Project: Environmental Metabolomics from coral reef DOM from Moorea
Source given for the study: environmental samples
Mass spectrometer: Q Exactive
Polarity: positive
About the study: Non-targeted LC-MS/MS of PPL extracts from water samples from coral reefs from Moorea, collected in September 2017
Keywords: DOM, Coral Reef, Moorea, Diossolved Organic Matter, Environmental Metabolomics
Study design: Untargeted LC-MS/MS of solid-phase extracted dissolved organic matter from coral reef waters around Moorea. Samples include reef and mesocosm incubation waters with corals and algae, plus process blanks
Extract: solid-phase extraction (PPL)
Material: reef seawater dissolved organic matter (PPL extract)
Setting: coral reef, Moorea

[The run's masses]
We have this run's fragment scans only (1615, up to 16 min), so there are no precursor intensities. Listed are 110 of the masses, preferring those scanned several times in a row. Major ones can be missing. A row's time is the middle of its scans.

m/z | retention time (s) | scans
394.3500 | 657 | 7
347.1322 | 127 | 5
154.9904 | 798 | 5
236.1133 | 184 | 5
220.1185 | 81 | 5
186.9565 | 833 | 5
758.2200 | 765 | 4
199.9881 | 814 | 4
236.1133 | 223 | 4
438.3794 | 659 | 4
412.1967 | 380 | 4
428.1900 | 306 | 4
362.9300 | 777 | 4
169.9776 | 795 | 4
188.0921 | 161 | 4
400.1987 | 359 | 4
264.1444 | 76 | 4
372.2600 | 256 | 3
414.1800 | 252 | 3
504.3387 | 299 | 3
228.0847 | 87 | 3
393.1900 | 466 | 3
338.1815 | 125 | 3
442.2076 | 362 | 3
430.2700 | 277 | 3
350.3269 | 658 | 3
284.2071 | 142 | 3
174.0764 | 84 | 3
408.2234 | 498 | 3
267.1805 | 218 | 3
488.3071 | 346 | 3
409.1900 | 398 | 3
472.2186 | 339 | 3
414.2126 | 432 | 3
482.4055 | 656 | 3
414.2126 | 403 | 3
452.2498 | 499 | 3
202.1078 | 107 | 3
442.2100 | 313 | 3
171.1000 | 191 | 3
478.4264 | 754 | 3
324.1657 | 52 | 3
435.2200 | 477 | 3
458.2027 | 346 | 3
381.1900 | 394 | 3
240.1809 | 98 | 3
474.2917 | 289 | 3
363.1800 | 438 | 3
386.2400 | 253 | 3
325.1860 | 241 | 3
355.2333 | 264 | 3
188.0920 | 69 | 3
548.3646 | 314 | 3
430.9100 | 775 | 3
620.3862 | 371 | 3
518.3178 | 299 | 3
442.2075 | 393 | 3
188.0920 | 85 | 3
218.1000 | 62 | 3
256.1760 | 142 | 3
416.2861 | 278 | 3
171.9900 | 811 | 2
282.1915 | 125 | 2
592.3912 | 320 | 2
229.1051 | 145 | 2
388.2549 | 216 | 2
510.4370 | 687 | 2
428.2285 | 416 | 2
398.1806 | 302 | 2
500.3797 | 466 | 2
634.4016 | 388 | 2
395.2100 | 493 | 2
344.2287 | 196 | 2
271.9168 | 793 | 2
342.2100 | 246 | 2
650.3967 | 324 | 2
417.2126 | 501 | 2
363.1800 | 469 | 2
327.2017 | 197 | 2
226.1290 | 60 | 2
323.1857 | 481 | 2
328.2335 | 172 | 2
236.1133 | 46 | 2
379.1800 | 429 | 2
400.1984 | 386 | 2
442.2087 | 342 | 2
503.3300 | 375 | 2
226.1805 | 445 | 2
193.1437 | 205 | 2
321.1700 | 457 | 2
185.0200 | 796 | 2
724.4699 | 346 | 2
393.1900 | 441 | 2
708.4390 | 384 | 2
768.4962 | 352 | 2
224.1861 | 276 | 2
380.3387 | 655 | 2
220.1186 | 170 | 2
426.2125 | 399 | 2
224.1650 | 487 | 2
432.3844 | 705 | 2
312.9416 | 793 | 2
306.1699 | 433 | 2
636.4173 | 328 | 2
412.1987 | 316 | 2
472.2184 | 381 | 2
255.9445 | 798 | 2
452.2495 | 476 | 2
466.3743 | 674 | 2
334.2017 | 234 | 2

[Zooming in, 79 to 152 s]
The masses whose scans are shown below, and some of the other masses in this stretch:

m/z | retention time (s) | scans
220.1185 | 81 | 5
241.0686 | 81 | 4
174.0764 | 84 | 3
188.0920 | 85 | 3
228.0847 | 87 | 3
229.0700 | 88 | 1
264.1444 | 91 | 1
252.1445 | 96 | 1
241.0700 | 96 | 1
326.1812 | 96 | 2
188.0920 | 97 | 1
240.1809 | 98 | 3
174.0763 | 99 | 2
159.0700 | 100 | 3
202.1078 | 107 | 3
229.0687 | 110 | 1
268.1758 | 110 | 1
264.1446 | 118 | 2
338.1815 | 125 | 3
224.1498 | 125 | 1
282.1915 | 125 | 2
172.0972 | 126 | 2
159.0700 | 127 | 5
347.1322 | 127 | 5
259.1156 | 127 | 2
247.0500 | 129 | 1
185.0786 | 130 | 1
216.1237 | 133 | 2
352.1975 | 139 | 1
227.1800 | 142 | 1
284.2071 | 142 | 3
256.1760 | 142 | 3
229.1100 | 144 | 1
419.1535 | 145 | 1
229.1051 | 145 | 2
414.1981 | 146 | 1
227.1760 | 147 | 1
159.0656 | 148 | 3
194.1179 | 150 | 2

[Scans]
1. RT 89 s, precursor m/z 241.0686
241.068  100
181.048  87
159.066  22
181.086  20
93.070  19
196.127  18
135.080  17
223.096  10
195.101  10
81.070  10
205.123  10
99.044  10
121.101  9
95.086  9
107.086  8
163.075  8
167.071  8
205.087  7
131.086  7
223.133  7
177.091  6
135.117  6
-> Tentative composition C9H14NaO6+.
Peak formulas, by exact mass: 81.070 = C6H9+ loss of C3H5NaO6; 93.070 = C7H9+ loss of C2H5NaO6; 95.086 = C7H11+ loss of C2H3NaO6; 99.044 = C5H7O2+ loss of C4H7NaO4; 159.066 = C7H11O4+ loss of C2H3NaO2; 167.071 = C9H11O3+; 181.048 = C7H10NaO4+ loss of C2H4O2; 241.068 = C9H14NaO6+ (precursor)
Possible structures for C9H14O6 [M+Na]+ (probability): triacetin, CC(=O)OCC(COC(C)=O)OC(C)=O (0.32); something else (0.68)

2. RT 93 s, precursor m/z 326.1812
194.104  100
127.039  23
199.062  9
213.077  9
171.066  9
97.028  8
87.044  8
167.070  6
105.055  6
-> Tentative composition C13H28NO8+. This ion alone may not settle the call.

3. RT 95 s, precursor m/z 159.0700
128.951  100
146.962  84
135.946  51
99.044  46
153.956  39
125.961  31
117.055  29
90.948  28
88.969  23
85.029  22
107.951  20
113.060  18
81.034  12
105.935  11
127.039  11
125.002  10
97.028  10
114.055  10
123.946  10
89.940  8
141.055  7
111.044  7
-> Likely inorganic or metal-containing ion. This scan alone may not settle the call.

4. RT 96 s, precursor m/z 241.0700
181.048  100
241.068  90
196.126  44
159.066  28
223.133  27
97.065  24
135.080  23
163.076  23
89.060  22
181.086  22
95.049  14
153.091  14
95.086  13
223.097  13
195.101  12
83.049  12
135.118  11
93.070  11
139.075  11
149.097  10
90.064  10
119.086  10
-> Ion C9H14NaO6+, likely [M+Na]+ of C9H14O6; structure open.
Peak formulas, by exact mass: 83.049 = C5H7O+ loss of C4H7NaO5; 89.060 = C4H9O2+ loss of C5H5NaO4; 93.070 = C7H9+ loss of C2H5NaO6; 95.049 = C6H7O+ loss of C3H7NaO5; 95.086 = C7H11+ loss of C2H3NaO6; 97.065 = C6H9O+ loss of C3H5NaO5; 139.075 = C8H11O2+ loss of CH3NaO4; 159.066 = C7H11O4+ loss of C2H3NaO2; 181.048 = C7H10NaO4+ loss of C2H4O2; 241.068 = C9H14NaO6+ (precursor)

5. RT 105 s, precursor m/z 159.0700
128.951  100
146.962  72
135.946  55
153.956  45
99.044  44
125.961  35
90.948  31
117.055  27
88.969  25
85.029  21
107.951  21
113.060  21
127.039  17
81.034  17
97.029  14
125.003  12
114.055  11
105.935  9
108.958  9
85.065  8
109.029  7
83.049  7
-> Likely inorganic or metal-containing ion. This scan alone may not settle the call.

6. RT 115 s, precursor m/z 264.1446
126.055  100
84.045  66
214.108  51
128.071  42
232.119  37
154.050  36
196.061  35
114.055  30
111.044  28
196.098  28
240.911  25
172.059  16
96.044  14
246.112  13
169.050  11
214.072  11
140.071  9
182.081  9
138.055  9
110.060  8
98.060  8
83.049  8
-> Ion C11H22NO6+, likely [M+H]+ of C11H21NO6; structure open.
Peak formulas, by exact mass: 83.049 = C5H7O+ loss of C6H15NO5; 84.045 = C4H6NO+ loss of C7H16O5; 96.044 = C5H6NO+; 98.060 = C5H8NO+ loss of C6H14O5; 110.060 = C6H8NO+; 111.044 = C6H7O2+; 114.055 = C5H8NO2+ loss of C6H14O4; 126.055 = C6H8NO2+; 128.071 = C6H10NO2+ loss of C5H12O4; 138.055 = C7H8NO2+; 140.071 = C7H10NO2+; 169.050 = C8H9O4+; 182.081 = C9H12NO3+; 196.098 = C10H14NO3+; 214.108 = C10H16NO4+; 232.119 = C10H18NO5+ loss of CH4O

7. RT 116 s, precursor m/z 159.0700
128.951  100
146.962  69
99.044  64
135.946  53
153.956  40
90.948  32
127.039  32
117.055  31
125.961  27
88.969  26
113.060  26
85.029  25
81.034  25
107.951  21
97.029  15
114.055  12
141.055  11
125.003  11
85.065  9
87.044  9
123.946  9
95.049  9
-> Likely inorganic or metal-containing ion. This scan alone may not settle the call.

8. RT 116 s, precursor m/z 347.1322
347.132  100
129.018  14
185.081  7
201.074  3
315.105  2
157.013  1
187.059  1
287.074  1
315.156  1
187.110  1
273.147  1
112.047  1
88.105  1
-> Ion C13H24NaO9+, likely [M+Na]+ of C13H24O9; structure open.
Peak formulas, by exact mass: 129.018 = C5H5O4+; 157.013 = C6H5O5+; 185.081 = C9H13O4+; 187.059 = C6H12NaO5+ loss of C7H12O4; 201.074 = C7H14NaO5+ loss of C6H10O4; 287.074 = C10H16NaO8+ loss of C3H8O; 315.105 = C12H20NaO8+ loss of CH4O; 347.132 = C13H24NaO9+ (precursor)

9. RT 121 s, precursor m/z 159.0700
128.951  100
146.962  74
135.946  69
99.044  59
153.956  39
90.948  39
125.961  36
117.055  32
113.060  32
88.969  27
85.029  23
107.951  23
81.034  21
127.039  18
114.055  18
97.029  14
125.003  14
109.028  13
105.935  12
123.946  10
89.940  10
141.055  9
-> Likely inorganic or metal-containing ion. This scan alone may not settle the call.

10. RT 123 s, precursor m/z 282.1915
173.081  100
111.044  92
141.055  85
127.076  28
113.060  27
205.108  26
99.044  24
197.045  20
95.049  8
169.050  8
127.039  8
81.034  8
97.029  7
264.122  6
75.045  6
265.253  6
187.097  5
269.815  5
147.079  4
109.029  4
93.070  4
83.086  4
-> Tentative composition C12H28NO6+. This ion alone may not settle the call.
Peak formulas, by exact mass: 75.045 = C3H7O2+; 81.034 = C5H5O+; 93.070 = C7H9+; 95.049 = C6H7O+; 97.029 = C5H5O2+; 99.044 = C5H7O2+; 109.029 = C6H5O2+; 111.044 = C6H7O2+; 113.060 = C6H9O2+; 127.039 = C6H7O3+; 127.076 = C7H11O2+; 141.055 = C7H9O3+; 187.097 = C9H15O4+; 205.108 = C9H17O5+

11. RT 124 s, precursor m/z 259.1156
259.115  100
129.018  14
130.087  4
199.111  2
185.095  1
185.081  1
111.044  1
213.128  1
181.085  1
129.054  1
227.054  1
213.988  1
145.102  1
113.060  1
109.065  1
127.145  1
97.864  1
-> Small ions: 145.102 C11H13+, 130.087 C6H12NO2+, 129.054 C6H9O3+, 109.065 C7H9O+.

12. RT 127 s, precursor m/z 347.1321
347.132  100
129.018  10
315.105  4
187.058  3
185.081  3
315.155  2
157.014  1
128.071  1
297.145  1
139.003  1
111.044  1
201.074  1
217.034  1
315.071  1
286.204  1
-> Ion C13H24NaO9+, likely [M+Na]+ of C13H24O9; structure open.
Peak formulas, by exact mass: 111.044 = C6H7O2+; 129.018 = C5H5O4+; 157.014 = C6H5O5+; 185.081 = C9H13O4+; 187.058 = C6H12NaO5+ loss of C7H12O4; 201.074 = C7H14NaO5+ loss of C6H10O4; 315.105 = C12H20NaO8+ loss of CH4O; 347.132 = C13H24NaO9+ (precursor)

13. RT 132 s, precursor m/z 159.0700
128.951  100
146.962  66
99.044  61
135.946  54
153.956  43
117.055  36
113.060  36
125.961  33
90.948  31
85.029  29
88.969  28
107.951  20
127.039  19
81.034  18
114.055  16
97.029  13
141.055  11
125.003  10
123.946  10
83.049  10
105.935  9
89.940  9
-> Likely inorganic or metal-containing ion. This scan alone may not settle the call.

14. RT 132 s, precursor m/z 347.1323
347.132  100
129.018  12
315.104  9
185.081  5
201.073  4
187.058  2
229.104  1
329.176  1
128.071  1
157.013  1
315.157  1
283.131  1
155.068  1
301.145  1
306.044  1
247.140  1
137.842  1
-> Ion C13H24NaO9+, likely [M+Na]+ of C13H24O9; structure open.
Peak formulas, by exact mass: 129.018 = C5H5O4+; 155.068 = C6H12NaO3+ loss of C7H12O6; 157.013 = C6H5O5+; 185.081 = C9H13O4+; 187.058 = C6H12NaO5+ loss of C7H12O4; 201.073 = C7H14NaO5+ loss of C6H10O4; 229.104 = C9H18NaO5+ loss of C4H6O4; 315.104 = C12H20NaO8+ loss of CH4O; 347.132 = C13H24NaO9+ (precursor)

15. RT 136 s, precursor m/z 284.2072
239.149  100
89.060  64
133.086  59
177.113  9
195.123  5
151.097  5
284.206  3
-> Tentatively 3,6,9,12,15-Pentaoxaheptadecan-1-ol, CCOCCOCCOCCOCCOCCO (C12H26O6, [M+NH4]+).
Peak formulas, by exact mass: 89.060 = C4H9O2+; 133.086 = C6H13O3+; 151.097 = C6H15O4+ loss of C6H15NO2; 195.123 = C8H19O5+ loss of C4H11NO; 239.149 = C10H23O6+ loss of C2H7N; 284.206 = C12H30NO6+ (precursor)
Possible structures for C12H26O6 [M+NH4]+ (probability): 3,6,9,12,15-Pentaoxaheptadecan-1-ol, CCOCCOCCOCCOCCOCCO (0.55); something else (0.45)

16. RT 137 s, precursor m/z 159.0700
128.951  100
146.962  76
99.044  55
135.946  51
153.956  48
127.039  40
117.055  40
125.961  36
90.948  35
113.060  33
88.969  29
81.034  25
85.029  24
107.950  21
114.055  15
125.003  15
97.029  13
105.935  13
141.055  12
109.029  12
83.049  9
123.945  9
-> Likely inorganic or metal-containing ion. This scan alone may not settle the call.

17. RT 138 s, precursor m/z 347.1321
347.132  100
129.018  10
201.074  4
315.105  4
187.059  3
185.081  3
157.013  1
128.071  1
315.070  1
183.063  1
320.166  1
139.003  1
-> Ion C13H24NaO9+, likely [M+Na]+ of C13H24O9; structure open.
Peak formulas, by exact mass: 129.018 = C5H5O4+; 157.013 = C6H5O5+; 183.063 = C7H12NaO4+ loss of C6H12O5; 185.081 = C9H13O4+; 187.059 = C6H12NaO5+ loss of C7H12O4; 201.074 = C7H14NaO5+ loss of C6H10O4; 315.105 = C12H20NaO8+ loss of CH4O; 347.132 = C13H24NaO9+ (precursor)

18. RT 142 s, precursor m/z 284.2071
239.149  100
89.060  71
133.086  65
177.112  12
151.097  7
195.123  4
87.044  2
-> Tentatively 3,6,9,12,15-Pentaoxaheptadecan-1-ol, CCOCCOCCOCCOCCOCCO (C12H26O6, [M+NH4]+).
Peak formulas, by exact mass: 89.060 = C4H9O2+; 133.086 = C6H13O3+; 151.097 = C6H15O4+ loss of C6H15NO2; 195.123 = C8H19O5+ loss of C4H11NO; 239.149 = C10H23O6+ loss of C2H7N
Possible structures for C12H26O6 [M+NH4]+ (probability): 3,6,9,12,15-Pentaoxaheptadecan-1-ol, CCOCCOCCOCCOCCOCCO (0.55); something else (0.45)

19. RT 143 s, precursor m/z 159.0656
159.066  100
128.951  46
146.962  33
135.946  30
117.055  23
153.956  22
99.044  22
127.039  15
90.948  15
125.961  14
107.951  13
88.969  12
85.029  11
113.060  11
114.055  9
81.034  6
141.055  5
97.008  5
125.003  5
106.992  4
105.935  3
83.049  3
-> Ion C7H11O4+, likely [M+H]+ of C7H10O4; structure open. Some main peaks are unassigned, so the spectrum may be mixed.

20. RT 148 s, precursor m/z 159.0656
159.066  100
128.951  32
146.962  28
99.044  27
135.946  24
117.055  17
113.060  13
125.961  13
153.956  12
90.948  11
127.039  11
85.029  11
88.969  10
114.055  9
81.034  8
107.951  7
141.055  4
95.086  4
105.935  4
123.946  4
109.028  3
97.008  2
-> Ion C7H11O4+, likely [M+H]+ of C7H10O4; structure open.

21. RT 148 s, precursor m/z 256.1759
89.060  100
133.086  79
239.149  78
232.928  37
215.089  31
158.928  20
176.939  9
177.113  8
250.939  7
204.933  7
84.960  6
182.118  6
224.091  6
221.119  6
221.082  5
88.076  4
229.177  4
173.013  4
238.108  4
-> Tentatively pentaethylene glycol, OCCOCCOCCOCCOCCO (C10H22O6, [M+NH4]+). This ion alone may not settle the call.
Peak formulas, by exact mass: 89.060 = C4H9O2+; 133.086 = C6H13O3+; 177.113 = C8H17O4+; 239.149 = C10H23O6+ loss of NH3

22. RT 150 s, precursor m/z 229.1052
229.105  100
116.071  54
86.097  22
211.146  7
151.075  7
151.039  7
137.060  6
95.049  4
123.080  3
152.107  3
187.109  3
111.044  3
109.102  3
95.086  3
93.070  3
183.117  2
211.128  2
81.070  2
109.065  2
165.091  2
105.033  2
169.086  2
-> Small ions: 152.107 C9H14NO+, 123.080 C8H11O+, 95.049 C6H7O+, 86.097 C5H12N+. Commonly read as 86.097 (leucine or isoleucine immonium), though other structures fit.

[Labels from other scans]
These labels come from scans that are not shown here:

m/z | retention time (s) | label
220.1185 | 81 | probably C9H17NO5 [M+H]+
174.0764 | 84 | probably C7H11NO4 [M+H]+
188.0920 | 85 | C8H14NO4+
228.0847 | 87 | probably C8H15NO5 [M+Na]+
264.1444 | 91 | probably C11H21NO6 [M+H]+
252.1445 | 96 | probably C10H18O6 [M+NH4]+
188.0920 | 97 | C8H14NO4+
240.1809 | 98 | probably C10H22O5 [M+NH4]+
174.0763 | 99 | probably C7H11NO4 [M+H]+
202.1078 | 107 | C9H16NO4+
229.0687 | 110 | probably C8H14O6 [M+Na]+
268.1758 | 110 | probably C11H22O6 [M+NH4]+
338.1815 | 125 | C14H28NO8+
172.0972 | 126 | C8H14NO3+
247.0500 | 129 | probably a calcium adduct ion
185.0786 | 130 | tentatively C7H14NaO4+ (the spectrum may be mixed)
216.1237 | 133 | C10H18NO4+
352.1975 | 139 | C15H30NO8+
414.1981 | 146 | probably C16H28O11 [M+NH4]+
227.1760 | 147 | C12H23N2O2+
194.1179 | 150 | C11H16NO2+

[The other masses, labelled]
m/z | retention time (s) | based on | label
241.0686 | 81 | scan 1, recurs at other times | tentatively C9H14NaO6+ (perhaps background, or a peak's tail)
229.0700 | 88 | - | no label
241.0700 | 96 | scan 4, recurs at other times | probably C9H14O6 [M+Na]+ (perhaps background, or a peak's tail)
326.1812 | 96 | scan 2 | tentatively C13H28NO8+
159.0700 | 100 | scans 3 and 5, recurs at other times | probably an inorganic or metal-containing ion (perhaps background, or a peak's tail)
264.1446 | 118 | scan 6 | probably C11H21NO6 [M+H]+
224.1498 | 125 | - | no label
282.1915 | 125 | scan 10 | tentatively C12H28NO6+
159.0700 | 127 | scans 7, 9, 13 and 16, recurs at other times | probably an inorganic or metal-containing ion (perhaps background, or a peak's tail)
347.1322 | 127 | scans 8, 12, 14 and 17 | probably C13H24O9 [M+Na]+
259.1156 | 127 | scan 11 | no label
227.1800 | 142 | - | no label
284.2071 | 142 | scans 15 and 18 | tentatively 3,6,9,12,15-Pentaoxaheptadecan-1-ol, C12H26O6 [M+NH4]+, usually a lab contaminant
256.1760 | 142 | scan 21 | tentatively pentaethylene glycol, C10H22O6 [M+NH4]+, usually a lab contaminant
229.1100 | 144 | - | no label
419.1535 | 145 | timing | probably [M+Na]+ of the molecule that gives 414.1981 (C16H28O11)
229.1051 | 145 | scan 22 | no label
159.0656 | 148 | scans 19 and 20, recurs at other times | probably C7H10O4 [M+H]+ (the spectrum may be mixed) (perhaps background, or a peak's tail)

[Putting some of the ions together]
- At 146 s, 2 masses probably come from one molecule, C16H28O11: 414.1981 [M+NH4]+ and 419.1535 [M+Na]+.